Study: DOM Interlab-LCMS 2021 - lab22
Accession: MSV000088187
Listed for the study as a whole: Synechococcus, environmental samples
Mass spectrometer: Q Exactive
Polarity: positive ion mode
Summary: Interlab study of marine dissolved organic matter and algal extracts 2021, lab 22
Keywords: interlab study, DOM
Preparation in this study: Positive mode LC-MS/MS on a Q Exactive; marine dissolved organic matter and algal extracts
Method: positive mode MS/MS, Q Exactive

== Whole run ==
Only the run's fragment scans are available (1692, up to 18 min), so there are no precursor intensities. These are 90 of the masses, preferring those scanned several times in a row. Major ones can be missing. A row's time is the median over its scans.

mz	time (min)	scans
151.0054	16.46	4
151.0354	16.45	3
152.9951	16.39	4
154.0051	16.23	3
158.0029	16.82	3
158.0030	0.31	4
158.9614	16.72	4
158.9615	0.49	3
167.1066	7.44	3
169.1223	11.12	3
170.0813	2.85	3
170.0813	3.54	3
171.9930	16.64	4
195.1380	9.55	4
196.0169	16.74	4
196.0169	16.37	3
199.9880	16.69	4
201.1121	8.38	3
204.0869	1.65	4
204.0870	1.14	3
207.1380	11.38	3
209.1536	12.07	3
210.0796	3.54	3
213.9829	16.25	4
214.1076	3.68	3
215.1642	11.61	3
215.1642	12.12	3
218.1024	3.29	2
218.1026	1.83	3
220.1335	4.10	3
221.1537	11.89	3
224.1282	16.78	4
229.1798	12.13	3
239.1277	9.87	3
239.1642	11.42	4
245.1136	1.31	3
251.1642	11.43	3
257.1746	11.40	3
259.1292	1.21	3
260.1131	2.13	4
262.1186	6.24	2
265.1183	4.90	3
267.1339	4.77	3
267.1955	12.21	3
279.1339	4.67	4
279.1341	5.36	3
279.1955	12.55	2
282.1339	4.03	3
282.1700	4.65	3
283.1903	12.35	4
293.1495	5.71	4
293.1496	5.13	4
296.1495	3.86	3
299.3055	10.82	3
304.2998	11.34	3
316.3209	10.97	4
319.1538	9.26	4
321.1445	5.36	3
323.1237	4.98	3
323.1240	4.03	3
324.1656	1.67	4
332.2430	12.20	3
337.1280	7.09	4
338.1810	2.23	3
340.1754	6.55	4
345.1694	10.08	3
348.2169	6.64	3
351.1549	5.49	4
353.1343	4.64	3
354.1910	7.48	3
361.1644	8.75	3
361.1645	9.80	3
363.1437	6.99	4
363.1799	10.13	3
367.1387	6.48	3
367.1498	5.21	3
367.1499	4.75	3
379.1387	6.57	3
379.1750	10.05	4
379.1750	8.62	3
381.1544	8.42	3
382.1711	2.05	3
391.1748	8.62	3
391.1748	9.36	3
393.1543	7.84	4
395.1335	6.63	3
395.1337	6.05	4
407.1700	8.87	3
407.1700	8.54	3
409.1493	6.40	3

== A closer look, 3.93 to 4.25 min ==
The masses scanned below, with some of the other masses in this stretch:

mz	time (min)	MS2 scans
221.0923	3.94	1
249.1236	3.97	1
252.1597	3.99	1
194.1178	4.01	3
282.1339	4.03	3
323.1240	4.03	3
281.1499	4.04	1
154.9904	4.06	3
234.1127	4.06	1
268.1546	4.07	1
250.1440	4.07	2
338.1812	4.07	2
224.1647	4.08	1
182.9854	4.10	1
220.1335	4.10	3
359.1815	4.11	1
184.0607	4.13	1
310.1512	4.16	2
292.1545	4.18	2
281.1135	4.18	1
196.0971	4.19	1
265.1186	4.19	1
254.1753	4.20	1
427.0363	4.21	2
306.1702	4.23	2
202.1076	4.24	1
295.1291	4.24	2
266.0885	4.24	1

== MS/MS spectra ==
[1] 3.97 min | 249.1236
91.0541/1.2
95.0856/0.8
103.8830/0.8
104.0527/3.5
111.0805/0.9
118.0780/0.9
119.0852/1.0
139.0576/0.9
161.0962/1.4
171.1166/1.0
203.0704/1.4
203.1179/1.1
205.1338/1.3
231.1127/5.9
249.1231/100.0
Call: Best ion formula, uncertain: C13H17N2O3+. Estimated probability 0.77.
Peak assignments:
91.0541 C7H7+
95.0856 C7H11+
111.0805 C7H11O+
118.0780 C9H10+•
119.0852 C9H11+
161.0962 C11H13O+
203.0704 C12H11O3+
203.1179 C12H15N2O+
205.1338 C12H17N2O+
231.1127 C13H15N2O2+
249.1231 C13H17N2O3+ precursor

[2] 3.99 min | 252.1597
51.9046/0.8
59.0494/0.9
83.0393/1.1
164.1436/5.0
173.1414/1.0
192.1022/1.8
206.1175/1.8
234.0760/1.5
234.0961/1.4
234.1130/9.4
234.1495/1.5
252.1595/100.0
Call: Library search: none. No confident formula. Mass differences fit H2O to 234.1495, C2H6O to 206.1175. Small ions: 164.1436 C11H18N+, 59.0494 C3H7O+.

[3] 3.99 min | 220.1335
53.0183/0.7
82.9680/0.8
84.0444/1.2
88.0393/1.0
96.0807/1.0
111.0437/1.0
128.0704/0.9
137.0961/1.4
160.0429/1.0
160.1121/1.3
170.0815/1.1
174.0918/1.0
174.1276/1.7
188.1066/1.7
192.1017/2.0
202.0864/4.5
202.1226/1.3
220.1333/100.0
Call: Likely formula C13H17NO2 ([M+H]+, ion C13H18NO2+). Estimated probability 0.81.
Peak assignments:
84.0444 C4H6NO+
88.0393 C3H6NO2+
96.0807 C6H10N+
111.0437 C6H7O2+
128.0704 C6H10NO2+
137.0961 C9H13O+
160.1121 C11H14N+
174.0918 C11H12NO+
174.1276 C12H16N+
188.1066 C12H14NO+
192.1017 C11H14NO2+
202.1226 C13H16NO+
220.1333 C13H18NO2+ precursor

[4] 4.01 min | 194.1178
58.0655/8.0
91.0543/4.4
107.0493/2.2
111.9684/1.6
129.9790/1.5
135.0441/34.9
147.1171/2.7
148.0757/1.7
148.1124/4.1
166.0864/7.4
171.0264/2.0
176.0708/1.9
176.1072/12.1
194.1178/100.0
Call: Composition C11H16NO2+; not identified further. Estimated probability 1.00.
Peak assignments:
58.0655 C3H8N+
91.0543 C7H7+
107.0493 C7H7O+
135.0441 C8H7O2+
148.0757 C9H10NO+
148.1124 C10H14N+
166.0864 C9H12NO2+
176.1072 C11H14NO+
194.1178 C11H16NO2+ precursor

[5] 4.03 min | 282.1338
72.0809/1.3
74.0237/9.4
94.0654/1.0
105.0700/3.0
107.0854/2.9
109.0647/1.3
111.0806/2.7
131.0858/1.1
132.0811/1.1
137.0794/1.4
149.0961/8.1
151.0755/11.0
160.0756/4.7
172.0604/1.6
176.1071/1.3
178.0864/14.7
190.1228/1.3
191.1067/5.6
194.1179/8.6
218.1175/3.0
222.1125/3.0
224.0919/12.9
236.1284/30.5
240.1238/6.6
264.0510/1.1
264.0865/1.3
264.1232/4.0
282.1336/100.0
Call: Likely formula C14H19NO5 ([M+H]+, ion C14H20NO5+). Estimated probability 0.94. Likely class: Carboxylic acids and derivatives.
Ranked candidates for C14H19NO5 [M+H]+:
CC(=O)C=CC=C(C)C1CNC(C(=O)O)C1CC(=O)O (in silico): 0.22
none of these: 0.78
Peak assignments:
72.0809 C4H10N+
74.0237 C2H4NO2+
105.0700 C8H9+
107.0854 C8H11+
109.0647 C7H9O+
111.0806 C7H11O+
149.0961 C10H13O+
151.0755 C9H11O2+
160.0756 C10H10NO+
172.0604 C7H10NO4+
176.1071 C11H14NO+
178.0864 C10H12NO2+
190.1228 C12H16NO+
191.1067 C12H15O2+
194.1179 C11H16NO2+
218.1175 C13H16NO2+
222.1125 C12H16NO3+
224.0919 C11H14NO4+
236.1284 C13H18NO3+
240.1238 C12H18NO4+
264.1232 C14H18NO4+
282.1336 C14H20NO5+ precursor

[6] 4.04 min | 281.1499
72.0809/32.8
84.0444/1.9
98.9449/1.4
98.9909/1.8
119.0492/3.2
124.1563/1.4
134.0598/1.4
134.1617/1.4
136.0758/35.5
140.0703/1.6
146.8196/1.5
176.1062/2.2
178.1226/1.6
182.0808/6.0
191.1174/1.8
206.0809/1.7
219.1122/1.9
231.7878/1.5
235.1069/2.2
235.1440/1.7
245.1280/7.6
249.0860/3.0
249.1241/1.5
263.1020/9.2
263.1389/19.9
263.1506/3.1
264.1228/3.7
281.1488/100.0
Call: Composition C14H21N2O4+; not identified further. Estimated probability 1.00.
Peak assignments:
72.0809 C4H10N+
84.0444 C4H6NO+
119.0492 C8H7O+
134.0598 C8H8NO+
136.0758 C8H10NO+
140.0703 C7H10NO2+
176.1062 C11H14NO+
178.1226 C11H16NO+
182.0808 C9H12NO3+
191.1174 C11H15N2O+
206.0809 C11H12NO3+
219.1122 C12H15N2O2+
235.1069 C12H15N2O3+
235.1440 C13H19N2O2+
245.1280 C14H17N2O2+
249.1241 C13H17N2O3+
263.1389 C14H19N2O3+
264.1228 C14H18NO4+
281.1488 C14H21N2O4+ precursor

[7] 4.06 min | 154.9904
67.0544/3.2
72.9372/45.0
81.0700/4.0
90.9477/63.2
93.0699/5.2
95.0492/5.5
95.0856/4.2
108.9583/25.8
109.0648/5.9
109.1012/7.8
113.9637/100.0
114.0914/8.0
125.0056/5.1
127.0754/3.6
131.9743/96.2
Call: Reads as inorganic or metal-containing ion. Estimated probability 0.80.

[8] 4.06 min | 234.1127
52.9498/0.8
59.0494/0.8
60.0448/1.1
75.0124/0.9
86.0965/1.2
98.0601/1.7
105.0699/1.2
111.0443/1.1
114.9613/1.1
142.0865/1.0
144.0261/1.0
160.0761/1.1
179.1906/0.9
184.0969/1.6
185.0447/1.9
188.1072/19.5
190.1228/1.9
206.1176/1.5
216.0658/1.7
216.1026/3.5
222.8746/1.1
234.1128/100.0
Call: Composition C13H16NO3+; not identified further. Estimated probability 0.97.
Peak assignments:
59.0494 C3H7O+
60.0448 C2H6NO+
86.0965 C5H12N+
98.0601 C5H8NO+
105.0699 C8H9+
111.0443 C6H7O2+
142.0865 C7H12NO2+
160.0761 C10H10NO+
184.0969 C9H14NO3+
188.1072 C12H14NO+
190.1228 C12H16NO+
206.1176 C12H16NO2+
216.1026 C13H14NO2+
234.1128 C13H16NO3+ precursor

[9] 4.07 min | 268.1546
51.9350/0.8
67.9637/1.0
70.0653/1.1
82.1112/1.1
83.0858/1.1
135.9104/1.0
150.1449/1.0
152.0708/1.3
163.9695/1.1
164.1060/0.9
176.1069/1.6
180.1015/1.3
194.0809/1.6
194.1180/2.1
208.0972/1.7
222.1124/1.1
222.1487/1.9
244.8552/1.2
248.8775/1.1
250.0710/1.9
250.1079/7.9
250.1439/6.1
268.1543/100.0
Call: Best ion formula, uncertain: C14H22NO4+. Estimated probability 0.57.
Ranked candidates for C14H21NO4 [M+H]+:
Aspersitin, CCC(C)C(=O)C1=C(N)C(C)(O)C(=O)C(C)=C1OC: 0.14
none of these: 0.86
Peak assignments:
70.0653 C4H8N+
83.0858 C6H11+
152.0708 C8H10NO2+
164.1060 C10H14NO+
176.1069 C11H14NO+
180.1015 C10H14NO2+
194.0809 C10H12NO3+
194.1180 C11H16NO2+
208.0972 C11H14NO3+
222.1124 C12H16NO3+
222.1487 C13H20NO2+
250.1439 C14H20NO3+
268.1543 C14H22NO4+ precursor

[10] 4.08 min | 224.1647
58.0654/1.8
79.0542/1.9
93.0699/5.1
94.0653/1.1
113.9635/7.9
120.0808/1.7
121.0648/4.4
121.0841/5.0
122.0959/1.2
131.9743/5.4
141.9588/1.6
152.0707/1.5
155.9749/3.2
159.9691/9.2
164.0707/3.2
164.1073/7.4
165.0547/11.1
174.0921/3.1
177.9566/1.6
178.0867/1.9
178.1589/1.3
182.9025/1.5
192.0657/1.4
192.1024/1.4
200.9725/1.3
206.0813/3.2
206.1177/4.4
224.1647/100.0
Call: Best ion formula, uncertain: C13H22NO2+. This spectrum alone may not be enough to confirm it.

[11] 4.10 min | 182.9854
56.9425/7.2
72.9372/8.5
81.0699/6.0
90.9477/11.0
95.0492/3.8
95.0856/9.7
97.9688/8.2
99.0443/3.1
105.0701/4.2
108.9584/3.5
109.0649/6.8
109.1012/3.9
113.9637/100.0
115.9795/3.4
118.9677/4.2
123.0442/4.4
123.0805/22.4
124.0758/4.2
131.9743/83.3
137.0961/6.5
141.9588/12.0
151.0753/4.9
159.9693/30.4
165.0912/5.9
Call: Reads as inorganic or metal-containing ion. This scan alone may not settle the call. Estimated probability 0.78.

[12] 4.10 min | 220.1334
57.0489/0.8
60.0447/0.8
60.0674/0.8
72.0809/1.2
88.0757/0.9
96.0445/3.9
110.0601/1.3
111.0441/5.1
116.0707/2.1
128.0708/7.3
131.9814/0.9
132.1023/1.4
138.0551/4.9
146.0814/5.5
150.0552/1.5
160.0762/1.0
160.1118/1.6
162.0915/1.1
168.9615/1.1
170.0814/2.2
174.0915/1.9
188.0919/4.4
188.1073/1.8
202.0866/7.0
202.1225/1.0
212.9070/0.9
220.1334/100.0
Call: Likely formula C13H17NO2 ([M+H]+, ion C13H18NO2+). Estimated probability 0.71.
Peak assignments:
60.0447 C2H6NO+
72.0809 C4H10N+
88.0757 C4H10NO+
96.0445 C5H6NO+
110.0601 C6H8NO+
111.0441 C6H7O2+
116.0707 C5H10NO2+
128.0708 C6H10NO2+
132.1023 C6H14NO2+
138.0551 C7H8NO2+
150.0552 C8H8NO2+
160.0762 C10H10NO+
160.1118 C11H14N+
162.0915 C10H12NO+
174.0915 C11H12NO+
188.1073 C12H14NO+
202.1225 C13H16NO+
220.1334 C13H18NO2+ precursor

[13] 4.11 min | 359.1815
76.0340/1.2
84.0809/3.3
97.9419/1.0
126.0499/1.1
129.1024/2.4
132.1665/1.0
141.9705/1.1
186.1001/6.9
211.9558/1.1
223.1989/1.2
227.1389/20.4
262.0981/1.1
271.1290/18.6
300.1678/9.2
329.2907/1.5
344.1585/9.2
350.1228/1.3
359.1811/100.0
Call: Likely formula C16H26N2O7 ([M+H]+, ion C16H27N2O7+). Estimated probability 0.73.
Peak assignments:
84.0809 C5H10N+
129.1024 C6H13N2O+
227.1389 C11H19N2O3+
271.1290 C12H19N2O5+
300.1678 C14H24N2O5+•
344.1585 C15H24N2O7+•
359.1811 C16H27N2O7+ precursor

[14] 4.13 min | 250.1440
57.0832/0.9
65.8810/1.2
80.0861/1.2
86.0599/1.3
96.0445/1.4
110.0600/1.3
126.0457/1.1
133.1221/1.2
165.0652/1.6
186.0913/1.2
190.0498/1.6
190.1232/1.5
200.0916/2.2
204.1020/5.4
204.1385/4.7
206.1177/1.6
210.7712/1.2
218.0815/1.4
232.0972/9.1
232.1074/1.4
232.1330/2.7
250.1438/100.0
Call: Best ion formula, uncertain: C14H20NO3+.

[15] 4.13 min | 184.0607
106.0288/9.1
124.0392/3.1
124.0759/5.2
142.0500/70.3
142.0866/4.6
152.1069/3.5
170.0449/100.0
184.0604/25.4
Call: Likely formula C8H9NO4 ([M+H]+, ion C8H10NO4+). Estimated probability 0.99. Likely class: Pyridines and derivatives.
Ranked candidates for C8H9NO4 [M+H]+:
methyl 5-(dihydroxymethyl)pyridine-2-carboxylate, COC(=O)c1ccc(C(O)O)cn1: 0.16
none of these: 0.84
Peak assignments:
106.0288 C6H4NO+
142.0500 C6H8NO3+
170.0449 C7H8NO4+
184.0604 C8H10NO4+ precursor

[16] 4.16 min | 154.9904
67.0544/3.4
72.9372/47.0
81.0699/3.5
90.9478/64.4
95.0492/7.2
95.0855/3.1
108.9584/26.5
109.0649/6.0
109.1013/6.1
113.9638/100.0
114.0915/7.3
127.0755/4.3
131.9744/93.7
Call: Reads as inorganic or metal-containing ion. Estimated probability 0.80.

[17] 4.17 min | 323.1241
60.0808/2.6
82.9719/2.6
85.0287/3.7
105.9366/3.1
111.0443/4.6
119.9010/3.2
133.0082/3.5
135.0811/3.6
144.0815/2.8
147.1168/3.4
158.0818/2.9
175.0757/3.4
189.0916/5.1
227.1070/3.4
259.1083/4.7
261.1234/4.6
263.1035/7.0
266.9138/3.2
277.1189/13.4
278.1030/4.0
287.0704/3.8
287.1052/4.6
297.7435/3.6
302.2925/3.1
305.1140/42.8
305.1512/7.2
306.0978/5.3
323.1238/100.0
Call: Likely formula C15H18N2O6 ([M+H]+, ion C15H19N2O6+). Estimated probability 0.78.
Peak assignments:
60.0808 C3H10N+
85.0287 C4H5O2+
111.0443 C6H7O2+
135.0811 C9H11O+
144.0815 C10H10N+
147.1168 C11H15+
158.0818 C7H12NO3+
175.0757 C11H11O2+
189.0916 C12H13O2+
259.1083 C14H15N2O3+
261.1234 C14H17N2O3+
263.1035 C13H15N2O4+
277.1189 C14H17N2O4+
278.1030 C14H16NO5+
305.1140 C15H17N2O5+
306.0978 C15H16NO6+
323.1238 C15H19N2O6+ precursor

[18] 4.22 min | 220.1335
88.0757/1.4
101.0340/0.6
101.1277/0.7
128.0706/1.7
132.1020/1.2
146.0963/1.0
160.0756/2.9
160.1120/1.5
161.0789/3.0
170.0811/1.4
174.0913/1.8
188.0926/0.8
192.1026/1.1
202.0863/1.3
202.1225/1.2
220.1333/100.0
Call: Best ion formula, uncertain: C13H18NO2+. Estimated probability 0.75.
Peak assignments:
88.0757 C4H10NO+
128.0706 C6H10NO2+
132.1020 C6H14NO2+
146.0963 C10H12N+
160.0756 C10H10NO+
160.1120 C11H14N+
174.0913 C11H12NO+
192.1026 C11H14NO2+
202.1225 C13H16NO+
220.1333 C13H18NO2+ precursor

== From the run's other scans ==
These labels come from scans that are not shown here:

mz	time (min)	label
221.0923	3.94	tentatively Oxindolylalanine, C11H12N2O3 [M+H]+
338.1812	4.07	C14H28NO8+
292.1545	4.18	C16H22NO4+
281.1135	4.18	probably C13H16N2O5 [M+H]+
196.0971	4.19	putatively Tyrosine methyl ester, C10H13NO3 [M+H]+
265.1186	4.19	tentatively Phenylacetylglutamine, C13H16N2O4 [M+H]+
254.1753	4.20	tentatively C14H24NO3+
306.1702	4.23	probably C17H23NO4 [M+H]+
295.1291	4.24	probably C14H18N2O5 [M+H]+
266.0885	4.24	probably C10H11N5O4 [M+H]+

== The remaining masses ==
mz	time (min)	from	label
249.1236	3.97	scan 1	tentatively C13H17N2O3+
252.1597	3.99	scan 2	unknown
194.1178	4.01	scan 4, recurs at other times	C11H16NO2+ (perhaps background, or a peak's tail)
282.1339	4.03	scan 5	probably C14H19NO5 [M+H]+
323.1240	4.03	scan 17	probably C15H18N2O6 [M+H]+
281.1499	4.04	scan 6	C14H21N2O4+
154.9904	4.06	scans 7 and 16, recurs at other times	probably an inorganic or metal-containing ion (perhaps background, or a peak's tail)
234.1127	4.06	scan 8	C13H16NO3+
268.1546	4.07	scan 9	tentatively C14H22NO4+
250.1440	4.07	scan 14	tentatively C14H20NO3+
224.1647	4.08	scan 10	tentatively C13H22NO2+
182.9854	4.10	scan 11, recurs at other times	probably an inorganic or metal-containing ion (perhaps background, or a peak's tail)
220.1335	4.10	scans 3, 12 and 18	probably C13H17NO2 [M+H]+
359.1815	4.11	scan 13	probably C16H26N2O7 [M+H]+
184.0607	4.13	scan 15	probably C8H9NO4 [M+H]+
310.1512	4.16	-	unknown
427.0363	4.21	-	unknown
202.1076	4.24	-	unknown